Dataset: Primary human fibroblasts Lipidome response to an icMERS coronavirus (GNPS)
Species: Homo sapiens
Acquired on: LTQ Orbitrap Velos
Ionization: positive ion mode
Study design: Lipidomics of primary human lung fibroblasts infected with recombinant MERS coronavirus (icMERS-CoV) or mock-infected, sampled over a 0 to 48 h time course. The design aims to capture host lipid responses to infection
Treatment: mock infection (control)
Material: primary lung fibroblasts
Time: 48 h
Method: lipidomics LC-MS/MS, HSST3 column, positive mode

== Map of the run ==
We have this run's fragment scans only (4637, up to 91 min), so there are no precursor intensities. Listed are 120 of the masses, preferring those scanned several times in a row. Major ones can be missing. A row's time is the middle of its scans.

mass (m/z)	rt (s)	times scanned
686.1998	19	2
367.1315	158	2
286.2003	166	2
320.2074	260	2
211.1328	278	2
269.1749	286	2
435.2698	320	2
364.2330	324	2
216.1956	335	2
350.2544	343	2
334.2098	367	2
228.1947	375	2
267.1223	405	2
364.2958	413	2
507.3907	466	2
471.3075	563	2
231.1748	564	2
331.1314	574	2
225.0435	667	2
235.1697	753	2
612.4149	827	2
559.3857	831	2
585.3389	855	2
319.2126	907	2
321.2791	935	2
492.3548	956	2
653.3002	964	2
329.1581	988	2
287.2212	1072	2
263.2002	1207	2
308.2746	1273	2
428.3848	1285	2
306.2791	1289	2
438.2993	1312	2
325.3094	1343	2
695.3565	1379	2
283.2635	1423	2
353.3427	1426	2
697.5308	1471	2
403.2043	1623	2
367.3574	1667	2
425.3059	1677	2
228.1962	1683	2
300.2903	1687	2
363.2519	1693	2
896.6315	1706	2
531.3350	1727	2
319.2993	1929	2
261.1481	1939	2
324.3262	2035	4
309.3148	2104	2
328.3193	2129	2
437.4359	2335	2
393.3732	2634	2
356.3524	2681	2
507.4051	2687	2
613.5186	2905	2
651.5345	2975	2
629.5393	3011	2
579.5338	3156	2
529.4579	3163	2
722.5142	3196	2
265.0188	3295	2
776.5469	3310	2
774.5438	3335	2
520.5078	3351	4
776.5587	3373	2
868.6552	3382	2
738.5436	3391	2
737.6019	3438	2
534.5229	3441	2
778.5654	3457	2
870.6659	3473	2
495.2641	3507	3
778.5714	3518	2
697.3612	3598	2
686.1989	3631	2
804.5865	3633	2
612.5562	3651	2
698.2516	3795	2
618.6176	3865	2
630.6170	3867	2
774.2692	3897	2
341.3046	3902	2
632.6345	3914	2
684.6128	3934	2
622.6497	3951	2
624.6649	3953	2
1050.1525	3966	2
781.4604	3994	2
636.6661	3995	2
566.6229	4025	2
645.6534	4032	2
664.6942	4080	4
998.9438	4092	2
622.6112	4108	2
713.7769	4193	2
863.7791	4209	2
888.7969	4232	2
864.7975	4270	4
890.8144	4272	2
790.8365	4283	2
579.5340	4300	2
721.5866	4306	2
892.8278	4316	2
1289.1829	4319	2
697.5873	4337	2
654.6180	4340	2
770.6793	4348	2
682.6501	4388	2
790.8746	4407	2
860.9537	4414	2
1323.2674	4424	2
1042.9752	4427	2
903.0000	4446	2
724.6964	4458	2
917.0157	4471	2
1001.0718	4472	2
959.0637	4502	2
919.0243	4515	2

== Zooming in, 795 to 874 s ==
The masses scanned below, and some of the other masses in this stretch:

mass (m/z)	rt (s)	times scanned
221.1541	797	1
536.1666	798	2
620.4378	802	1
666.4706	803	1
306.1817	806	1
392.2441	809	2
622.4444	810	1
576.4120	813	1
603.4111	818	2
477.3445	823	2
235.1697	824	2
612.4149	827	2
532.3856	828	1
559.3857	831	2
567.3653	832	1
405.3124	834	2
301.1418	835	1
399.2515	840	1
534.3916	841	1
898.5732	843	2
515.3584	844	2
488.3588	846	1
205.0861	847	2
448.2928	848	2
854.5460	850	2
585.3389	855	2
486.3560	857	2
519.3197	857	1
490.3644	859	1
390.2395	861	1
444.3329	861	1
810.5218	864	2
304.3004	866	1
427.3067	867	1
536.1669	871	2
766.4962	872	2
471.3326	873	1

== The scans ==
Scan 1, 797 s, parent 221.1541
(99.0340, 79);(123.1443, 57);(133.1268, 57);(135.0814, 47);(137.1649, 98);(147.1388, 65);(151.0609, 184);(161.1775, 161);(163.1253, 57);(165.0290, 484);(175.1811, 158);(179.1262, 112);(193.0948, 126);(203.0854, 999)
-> Ion formula probably C14H21O2+. This scan alone may not settle the call. Some main peaks are unassigned, so the spectrum may be mixed.

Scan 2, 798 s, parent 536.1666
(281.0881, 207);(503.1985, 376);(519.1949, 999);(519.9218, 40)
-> Reads as siloxane background ion. This scan alone may not settle the call. (p = 0.93)

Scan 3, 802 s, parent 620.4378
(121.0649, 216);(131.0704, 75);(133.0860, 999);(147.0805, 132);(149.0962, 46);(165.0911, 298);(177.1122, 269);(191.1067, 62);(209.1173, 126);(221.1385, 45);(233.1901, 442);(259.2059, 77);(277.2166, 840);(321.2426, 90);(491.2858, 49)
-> Tentatively CCCCCCCCc1ccc(OCCOCCOCCOCCOCCOCCOCCOCCOCCO)cc1 or a related isomer (C32H58O10, [M+NH4]+). (p = 0.52). Likely class: Benzene and substituted derivatives.
Annotated peaks: m/z 121.0649 C8H9O+; m/z 131.0704 C6H11O3+; m/z 133.0860 C6H13O3+; m/z 147.0805 C10H11O+; m/z 149.0962 C10H13O+; m/z 165.0911 C10H13O2+; m/z 177.1122 C8H17O4+; m/z 191.1067 C12H15O2+; m/z 209.1173 C12H17O3+; m/z 221.1385 C10H21O5+; m/z 233.1901 C16H25O+; m/z 259.2059 C18H27O+; m/z 277.2166 C18H29O2+; m/z 321.2426 C20H33O3+; m/z 491.2858 C24H43O10+ loss of C8H19N

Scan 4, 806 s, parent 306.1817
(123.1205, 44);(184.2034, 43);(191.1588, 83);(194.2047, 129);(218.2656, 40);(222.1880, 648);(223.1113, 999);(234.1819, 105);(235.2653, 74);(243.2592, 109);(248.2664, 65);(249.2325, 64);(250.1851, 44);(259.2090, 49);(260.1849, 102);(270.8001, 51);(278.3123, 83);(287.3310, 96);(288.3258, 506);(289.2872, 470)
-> Ion formula probably C16H24N3O3+. This scan alone may not settle the call.

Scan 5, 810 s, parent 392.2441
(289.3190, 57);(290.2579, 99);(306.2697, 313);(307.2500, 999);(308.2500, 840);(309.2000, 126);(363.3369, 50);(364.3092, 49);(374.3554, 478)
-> Ion formula probably C22H34NO5+. This scan alone may not settle the call.

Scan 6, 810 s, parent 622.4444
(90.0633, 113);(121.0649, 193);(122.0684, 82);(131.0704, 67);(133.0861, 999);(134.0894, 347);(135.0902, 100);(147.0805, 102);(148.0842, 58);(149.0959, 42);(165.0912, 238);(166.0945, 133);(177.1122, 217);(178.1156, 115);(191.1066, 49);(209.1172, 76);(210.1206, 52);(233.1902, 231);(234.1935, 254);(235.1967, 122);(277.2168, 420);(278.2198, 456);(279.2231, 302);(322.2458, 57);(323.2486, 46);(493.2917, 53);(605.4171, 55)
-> C32H62NO10+; most likely C32H58O10 as [M+NH4]+. No structure assigned. The selected precursor is its M+2 isotope peak. (p = 0.75)

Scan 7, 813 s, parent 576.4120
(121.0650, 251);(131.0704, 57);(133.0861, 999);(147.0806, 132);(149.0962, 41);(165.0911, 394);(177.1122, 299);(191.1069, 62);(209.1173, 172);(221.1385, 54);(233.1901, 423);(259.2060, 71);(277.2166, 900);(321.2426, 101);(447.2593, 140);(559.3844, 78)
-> Tentatively Anapoe-X-114, CC(C)(C)CC(C)(C)c1ccc(OCCOCCOCCOCCOCCOCCOCCOCCO)cc1 or a related isomer (C30H54O9, [M+NH4]+). (p = 0.52). Likely class: Benzene and substituted derivatives.
Annotated peaks: m/z 121.0650 C8H9O+; m/z 131.0704 C6H11O3+; m/z 133.0861 C6H13O3+; m/z 147.0806 C10H11O+; m/z 149.0962 C10H13O+; m/z 165.0911 C10H13O2+; m/z 177.1122 C8H17O4+; m/z 191.1069 C12H15O2+; m/z 209.1173 C12H17O3+; m/z 221.1385 C10H21O5+; m/z 233.1901 C16H25O+; m/z 259.2060 C18H27O+; m/z 277.2166 C18H29O2+; m/z 447.2593 C22H39O9+ loss of C8H19N; m/z 559.3844 C30H55O9+ loss of NH3
Possible structures for C30H54O9 [M+NH4]+ (probability): Anapoe-X-114, CC(C)(C)CC(C)(C)c1ccc(OCCOCCOCCOCCOCCOCCOCCOCCO)cc1 0.36; something else 0.64

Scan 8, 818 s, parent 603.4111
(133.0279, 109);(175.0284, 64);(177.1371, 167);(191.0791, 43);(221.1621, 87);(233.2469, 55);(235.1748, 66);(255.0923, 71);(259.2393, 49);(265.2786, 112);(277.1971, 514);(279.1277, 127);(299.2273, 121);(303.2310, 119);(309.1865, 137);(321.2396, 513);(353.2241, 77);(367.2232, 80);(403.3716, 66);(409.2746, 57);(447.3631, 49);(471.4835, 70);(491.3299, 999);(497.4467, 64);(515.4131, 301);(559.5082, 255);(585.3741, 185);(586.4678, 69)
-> Ion formula probably C32H59O10+. This scan alone may not settle the call. Some main peaks are unassigned, so the spectrum may be mixed.

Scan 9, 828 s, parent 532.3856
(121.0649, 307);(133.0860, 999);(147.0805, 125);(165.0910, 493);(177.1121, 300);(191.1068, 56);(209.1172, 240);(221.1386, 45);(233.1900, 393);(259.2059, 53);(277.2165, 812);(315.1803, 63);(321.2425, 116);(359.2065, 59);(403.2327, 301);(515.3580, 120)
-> [M+NH4]+ of C28H50O8; best candidate, uncertain: CC(C)(C)CC(C)(C)c1ccc(OCCOCCOCCOCCOCCOCCOCCO)cc1. This scan alone may not settle the call. (p = 0.67).
Annotated peaks: m/z 121.0649 C8H9O+; m/z 147.0805 C10H11O+; m/z 165.0910 C10H13O2+; m/z 191.1068 C12H15O2+; m/z 209.1172 C12H17O3+; m/z 233.1900 C16H25O+; m/z 259.2059 C18H27O+; m/z 277.2165 C18H29O2+; m/z 315.1803 C16H27O6+; m/z 359.2065 C18H31O7+ loss of C10H23NO; m/z 403.2327 C20H35O8+ loss of C8H19N; m/z 515.3580 C28H51O8+ loss of NH3
Possible structures for C28H50O8 [M+NH4]+ (probability): CC(C)(C)CC(C)(C)c1ccc(OCCOCCOCCOCCOCCOCCOCCO)cc1 0.67; something else 0.33

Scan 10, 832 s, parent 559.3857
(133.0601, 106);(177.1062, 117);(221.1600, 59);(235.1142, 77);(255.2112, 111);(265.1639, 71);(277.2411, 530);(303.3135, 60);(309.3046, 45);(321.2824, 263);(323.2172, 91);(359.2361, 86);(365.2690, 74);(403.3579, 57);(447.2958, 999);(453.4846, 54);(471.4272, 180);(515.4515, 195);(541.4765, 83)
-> C30H55O9+; most likely C30H54O9 as [M+H]+. No structure assigned. This scan alone may not settle the call. (p = 0.89).
Annotated peaks: m/z 235.1142 C17H15O+; m/z 255.2112 C19H27+; m/z 265.1639 C12H25O6+; m/z 321.2824 C21H37O2+; m/z 365.2690 C22H37O4+ loss of C8H18O5; m/z 403.3579 C27H47O2+ loss of C3H8O7; m/z 447.2958 C23H43O8+ loss of C7H12O
Possible structures for C30H54O9 [M+H]+ (probability): Anapoe-X-114, CC(C)(C)CC(C)(C)c1ccc(OCCOCCOCCOCCOCCOCCOCCOCCO)cc1 0.31; CCCCCCCCc1ccc(OCCOCCOCCOCCOCCOCCOCCOCCO)cc1 0.12; something else 0.57

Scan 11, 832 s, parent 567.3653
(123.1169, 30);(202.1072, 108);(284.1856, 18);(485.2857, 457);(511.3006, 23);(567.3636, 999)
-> C30H51N2O8+; most likely C30H50N2O8 as [M+H]+. No structure assigned. (p = 0.74).
Annotated peaks: m/z 123.1169 C9H15+; m/z 202.1072 C9H16NO4+; m/z 284.1856 C15H26NO4+; m/z 511.3006 C26H43N2O8+ loss of C4H8; m/z 567.3636 C30H51N2O8+ precursor

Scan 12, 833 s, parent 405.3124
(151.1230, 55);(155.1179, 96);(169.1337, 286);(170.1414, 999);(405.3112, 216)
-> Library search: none. Candidate ion formulas, none certain: C24H41N2O3+ 0.48.

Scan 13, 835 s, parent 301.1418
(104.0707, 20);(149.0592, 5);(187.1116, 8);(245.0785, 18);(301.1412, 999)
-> C16H22NaO4+; most likely C16H22O4 as [M+Na]+. No structure assigned. This scan alone may not settle the call. (p = 0.82).
Annotated peaks: m/z 187.1116 C13H15O+ loss of C3H7NaO3; m/z 245.0785 C12H14NaO4+ loss of C4H8; m/z 301.1412 C16H22NaO4+ precursor
Possible structures for C16H22O4 [M+Na]+ (probability): Dibutyl phthalate, CCCCOC(=O)c1ccccc1C(=O)OCCCC 0.18; Diisobutyl phthalate, CC(C)COC(=O)c1ccccc1C(=O)OCC(C)C 0.04; something else 0.78

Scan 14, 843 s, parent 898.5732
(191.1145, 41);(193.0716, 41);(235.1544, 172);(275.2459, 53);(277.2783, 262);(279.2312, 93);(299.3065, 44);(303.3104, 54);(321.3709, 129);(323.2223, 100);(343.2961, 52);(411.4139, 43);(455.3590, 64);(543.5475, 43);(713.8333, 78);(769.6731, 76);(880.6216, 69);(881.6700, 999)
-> Ion formula C44H84NO17+; adduct and structure open. This scan alone may not settle the call. Some main peaks are unassigned, so the spectrum may be mixed.

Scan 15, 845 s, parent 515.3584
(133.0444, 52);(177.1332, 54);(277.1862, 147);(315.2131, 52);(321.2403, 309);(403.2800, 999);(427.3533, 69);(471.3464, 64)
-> [M+H]+ of C28H50O8; best candidate, uncertain: CC(C)(C)CC(C)(C)c1ccc(OCCOCCOCCOCCOCCOCCOCCO)cc1. This scan alone may not settle the call. (p = 0.61).
Annotated peaks: m/z 315.2131 C17H31O5+; m/z 321.2403 C20H33O3+ loss of C8H18O5; m/z 403.2800 C25H39O4+
Possible structures for C28H50O8 [M+H]+ (probability): CC(C)(C)CC(C)(C)c1ccc(OCCOCCOCCOCCOCCOCCOCCO)cc1 0.61; CCCCCCCCc1ccc(OCCOCCOCCOCCOCCOCCOCCO)cc1 0.03; something else 0.36

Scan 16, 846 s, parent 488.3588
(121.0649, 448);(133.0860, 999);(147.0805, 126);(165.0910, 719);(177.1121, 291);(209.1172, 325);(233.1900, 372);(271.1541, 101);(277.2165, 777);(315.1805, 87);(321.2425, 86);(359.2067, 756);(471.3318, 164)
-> Tentatively CC(C)(C)CC(C)(C)c1ccc(OCCOCCOCCOCCOCCOCCO)cc1 or a related isomer (C26H46O7, [M+NH4]+). (p = 0.53).
Annotated peaks: m/z 121.0649 C8H9O+; m/z 147.0805 C10H11O+; m/z 165.0910 C10H13O2+; m/z 209.1172 C12H17O3+; m/z 233.1900 C16H25O+; m/z 271.1541 C14H23O5+; m/z 315.1805 C16H27O6+ loss of C10H23NO; m/z 359.2067 C18H31O7+ loss of C8H19N; m/z 471.3318 C26H47O7+ loss of NH3
Possible structures for C26H46O7 [M+NH4]+ (probability): CC(C)(C)CC(C)(C)c1ccc(OCCOCCOCCOCCOCCOCCO)cc1 0.42; something else 0.58

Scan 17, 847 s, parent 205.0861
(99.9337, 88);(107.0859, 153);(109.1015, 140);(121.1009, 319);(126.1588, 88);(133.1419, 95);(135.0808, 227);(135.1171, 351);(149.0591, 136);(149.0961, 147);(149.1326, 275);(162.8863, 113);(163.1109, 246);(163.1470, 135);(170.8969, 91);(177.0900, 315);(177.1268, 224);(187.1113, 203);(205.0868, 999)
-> Ion formula C12H13O3+; adduct and structure open. This scan alone may not settle the call.

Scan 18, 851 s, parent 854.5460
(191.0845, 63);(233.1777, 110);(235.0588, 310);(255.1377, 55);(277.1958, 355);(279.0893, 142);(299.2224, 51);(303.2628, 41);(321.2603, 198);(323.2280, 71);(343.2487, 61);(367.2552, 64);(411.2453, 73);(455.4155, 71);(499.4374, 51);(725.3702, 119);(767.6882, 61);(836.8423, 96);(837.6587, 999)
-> Ion formula C42H80NO16+; adduct and structure open. This scan alone may not settle the call. Some main peaks are unassigned, so the spectrum may be mixed.

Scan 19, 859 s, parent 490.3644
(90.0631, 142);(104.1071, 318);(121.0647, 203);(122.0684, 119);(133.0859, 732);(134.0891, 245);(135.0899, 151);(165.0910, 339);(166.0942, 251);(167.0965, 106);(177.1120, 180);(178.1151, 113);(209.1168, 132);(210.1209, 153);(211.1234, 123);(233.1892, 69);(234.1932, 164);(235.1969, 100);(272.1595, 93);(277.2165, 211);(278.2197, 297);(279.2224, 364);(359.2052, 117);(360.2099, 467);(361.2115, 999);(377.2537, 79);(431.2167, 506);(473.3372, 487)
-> Ion formula probably C26H50NO7+. The selected precursor is its M+2 isotope peak. (p = 0.67)

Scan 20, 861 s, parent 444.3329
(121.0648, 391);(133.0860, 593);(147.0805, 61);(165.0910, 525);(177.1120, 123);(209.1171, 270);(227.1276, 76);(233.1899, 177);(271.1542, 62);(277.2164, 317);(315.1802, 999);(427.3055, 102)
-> [M+NH4]+ of C24H42O6; best candidate, uncertain: CC(C)(C)CC(C)(C)c1ccc(OCCOCCOCCOCCOCCO)cc1. (p = 0.58).
Annotated peaks: m/z 121.0648 C8H9O+; m/z 147.0805 C10H11O+; m/z 165.0910 C10H13O2+; m/z 209.1171 C12H17O3+; m/z 227.1276 C12H19O4+; m/z 233.1899 C16H25O+; m/z 271.1542 C14H23O5+ loss of C10H23NO; m/z 315.1802 C16H27O6+ loss of C8H19N; m/z 427.3055 C24H43O6+ loss of NH3
Possible structures for C24H42O6 [M+NH4]+ (probability): CC(C)(C)CC(C)(C)c1ccc(OCCOCCOCCOCCOCCO)cc1 0.58; CCCCCC(C)(C)c1ccc(OCCOCCOCCOCCOCCO)cc1 0.04; something else 0.38

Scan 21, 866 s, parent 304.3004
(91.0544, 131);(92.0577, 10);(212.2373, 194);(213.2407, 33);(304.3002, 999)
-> Tentatively Benzododecinium, CCCCCCCCCCCC[N+](C)(C)Cc1ccccc1 or a related isomer (C21H38N, [M]+). (p = 0.62).
Annotated peaks: m/z 91.0544 C7H7+; m/z 212.2373 C14H30N+ loss of C7H8; m/z 304.3002 C21H38N+ precursor

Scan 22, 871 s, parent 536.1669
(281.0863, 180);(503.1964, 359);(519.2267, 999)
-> Reads as siloxane background ion. This scan alone may not settle the call. (p = 0.93)

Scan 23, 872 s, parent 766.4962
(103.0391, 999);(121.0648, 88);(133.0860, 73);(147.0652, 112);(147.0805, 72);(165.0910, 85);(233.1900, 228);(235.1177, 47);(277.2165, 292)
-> Tentatively CCCCCCCCc1ccc(OCCOCCOCCOCCOCCOCCOCCOCCOCCOCCOCCOCC(=O)O)cc1 or a related isomer (C38H68O14, [M+NH4]+). (p = 0.51).
Annotated peaks: m/z 103.0391 C4H7O3+; m/z 121.0648 C8H9O+; m/z 133.0860 C6H13O3+; m/z 147.0652 C6H11O4+; m/z 147.0805 C10H11O+; m/z 165.0910 C10H13O2+; m/z 233.1900 C16H25O+; m/z 235.1177 C10H19O6+; m/z 277.2165 C18H29O2+
Possible structures for C38H68O14 [M+NH4]+ (probability): CCCCCCCCc1ccc(OCCOCCOCCOCCOCCOCCOCCOCCOCCOCCOCCOCC(=O)O)cc1 0.20; CC(C)(C)CC(C)(C)c1ccc(OCCOCCOCCOCCOCCOCCOCCOCCOCCOCCOCCOCC(=O)O)cc1 (in silico) 0.13; something else 0.67

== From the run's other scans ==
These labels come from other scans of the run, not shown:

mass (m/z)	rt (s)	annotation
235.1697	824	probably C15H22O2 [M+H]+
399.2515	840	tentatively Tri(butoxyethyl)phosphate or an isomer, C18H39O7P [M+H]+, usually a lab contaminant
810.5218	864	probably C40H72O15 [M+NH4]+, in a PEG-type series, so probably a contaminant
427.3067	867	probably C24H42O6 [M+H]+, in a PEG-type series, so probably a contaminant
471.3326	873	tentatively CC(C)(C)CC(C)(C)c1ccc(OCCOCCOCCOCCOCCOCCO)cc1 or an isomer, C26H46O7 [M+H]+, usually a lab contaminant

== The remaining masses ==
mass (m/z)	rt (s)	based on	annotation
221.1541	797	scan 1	tentatively C14H21O2+ (the spectrum may be mixed)
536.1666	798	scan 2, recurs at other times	probably a siloxane background ion (perhaps background, or a peak's tail)
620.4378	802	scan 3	tentatively CCCCCCCCc1ccc(OCCOCCOCCOCCOCCOCCOCCOCCOCCO)cc1 or an isomer, C32H58O10 [M+NH4]+, usually a lab contaminant
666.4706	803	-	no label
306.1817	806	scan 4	tentatively C16H24N3O3+
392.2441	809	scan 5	tentatively C22H34NO5+
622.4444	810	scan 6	perhaps an isotope peak of C32H62NO10+
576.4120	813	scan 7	tentatively Anapoe-X-114 or an isomer, C30H54O9 [M+NH4]+, usually a lab contaminant
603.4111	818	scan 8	tentatively C32H59O10+ (the spectrum may be mixed), in a PEG-type series, so probably a contaminant
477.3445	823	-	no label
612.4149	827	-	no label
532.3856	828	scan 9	tentatively CC(C)(C)CC(C)(C)c1ccc(OCCOCCOCCOCCOCCOCCOCCO)cc1, C28H50O8 [M+NH4]+, usually a lab contaminant
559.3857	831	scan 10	probably C30H54O9 [M+H]+, in a PEG-type series, so probably a contaminant
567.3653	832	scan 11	probably C30H50N2O8 [M+H]+
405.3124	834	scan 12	no label
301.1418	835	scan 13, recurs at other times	probably C16H22O4 [M+Na]+ (perhaps background, or a peak's tail)
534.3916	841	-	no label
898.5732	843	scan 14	probably C44H84NO17+ (the spectrum may be mixed), in a PEG-type series, so probably a contaminant
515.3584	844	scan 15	tentatively CC(C)(C)CC(C)(C)c1ccc(OCCOCCOCCOCCOCCOCCOCCO)cc1, C28H50O8 [M+H]+, usually a lab contaminant
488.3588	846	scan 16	tentatively CC(C)(C)CC(C)(C)c1ccc(OCCOCCOCCOCCOCCOCCO)cc1 or an isomer, C26H46O7 [M+NH4]+, usually a lab contaminant
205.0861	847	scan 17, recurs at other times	probably C12H13O3+ (perhaps background, or a peak's tail)
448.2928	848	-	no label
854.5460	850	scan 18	probably C42H80NO16+ (the spectrum may be mixed), in a PEG-type series, so probably a contaminant
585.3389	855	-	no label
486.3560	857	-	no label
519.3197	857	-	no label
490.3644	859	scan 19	perhaps an isotope peak of C26H50NO7+
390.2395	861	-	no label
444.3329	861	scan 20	tentatively CC(C)(C)CC(C)(C)c1ccc(OCCOCCOCCOCCOCCO)cc1, C24H42O6 [M+NH4]+, usually a lab contaminant
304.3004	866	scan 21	tentatively Benzododecinium or an isomer, C21H38N [M]+, usually a lab contaminant
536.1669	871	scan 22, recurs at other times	probably a siloxane background ion (perhaps background, or a peak's tail)
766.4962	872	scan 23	tentatively CCCCCCCCc1ccc(OCCOCCOCCOCCOCCOCCOCCOCCOCCOCCOCCOCC(=O)O)cc1 or an isomer, C38H68O14 [M+NH4]+, usually a lab contaminant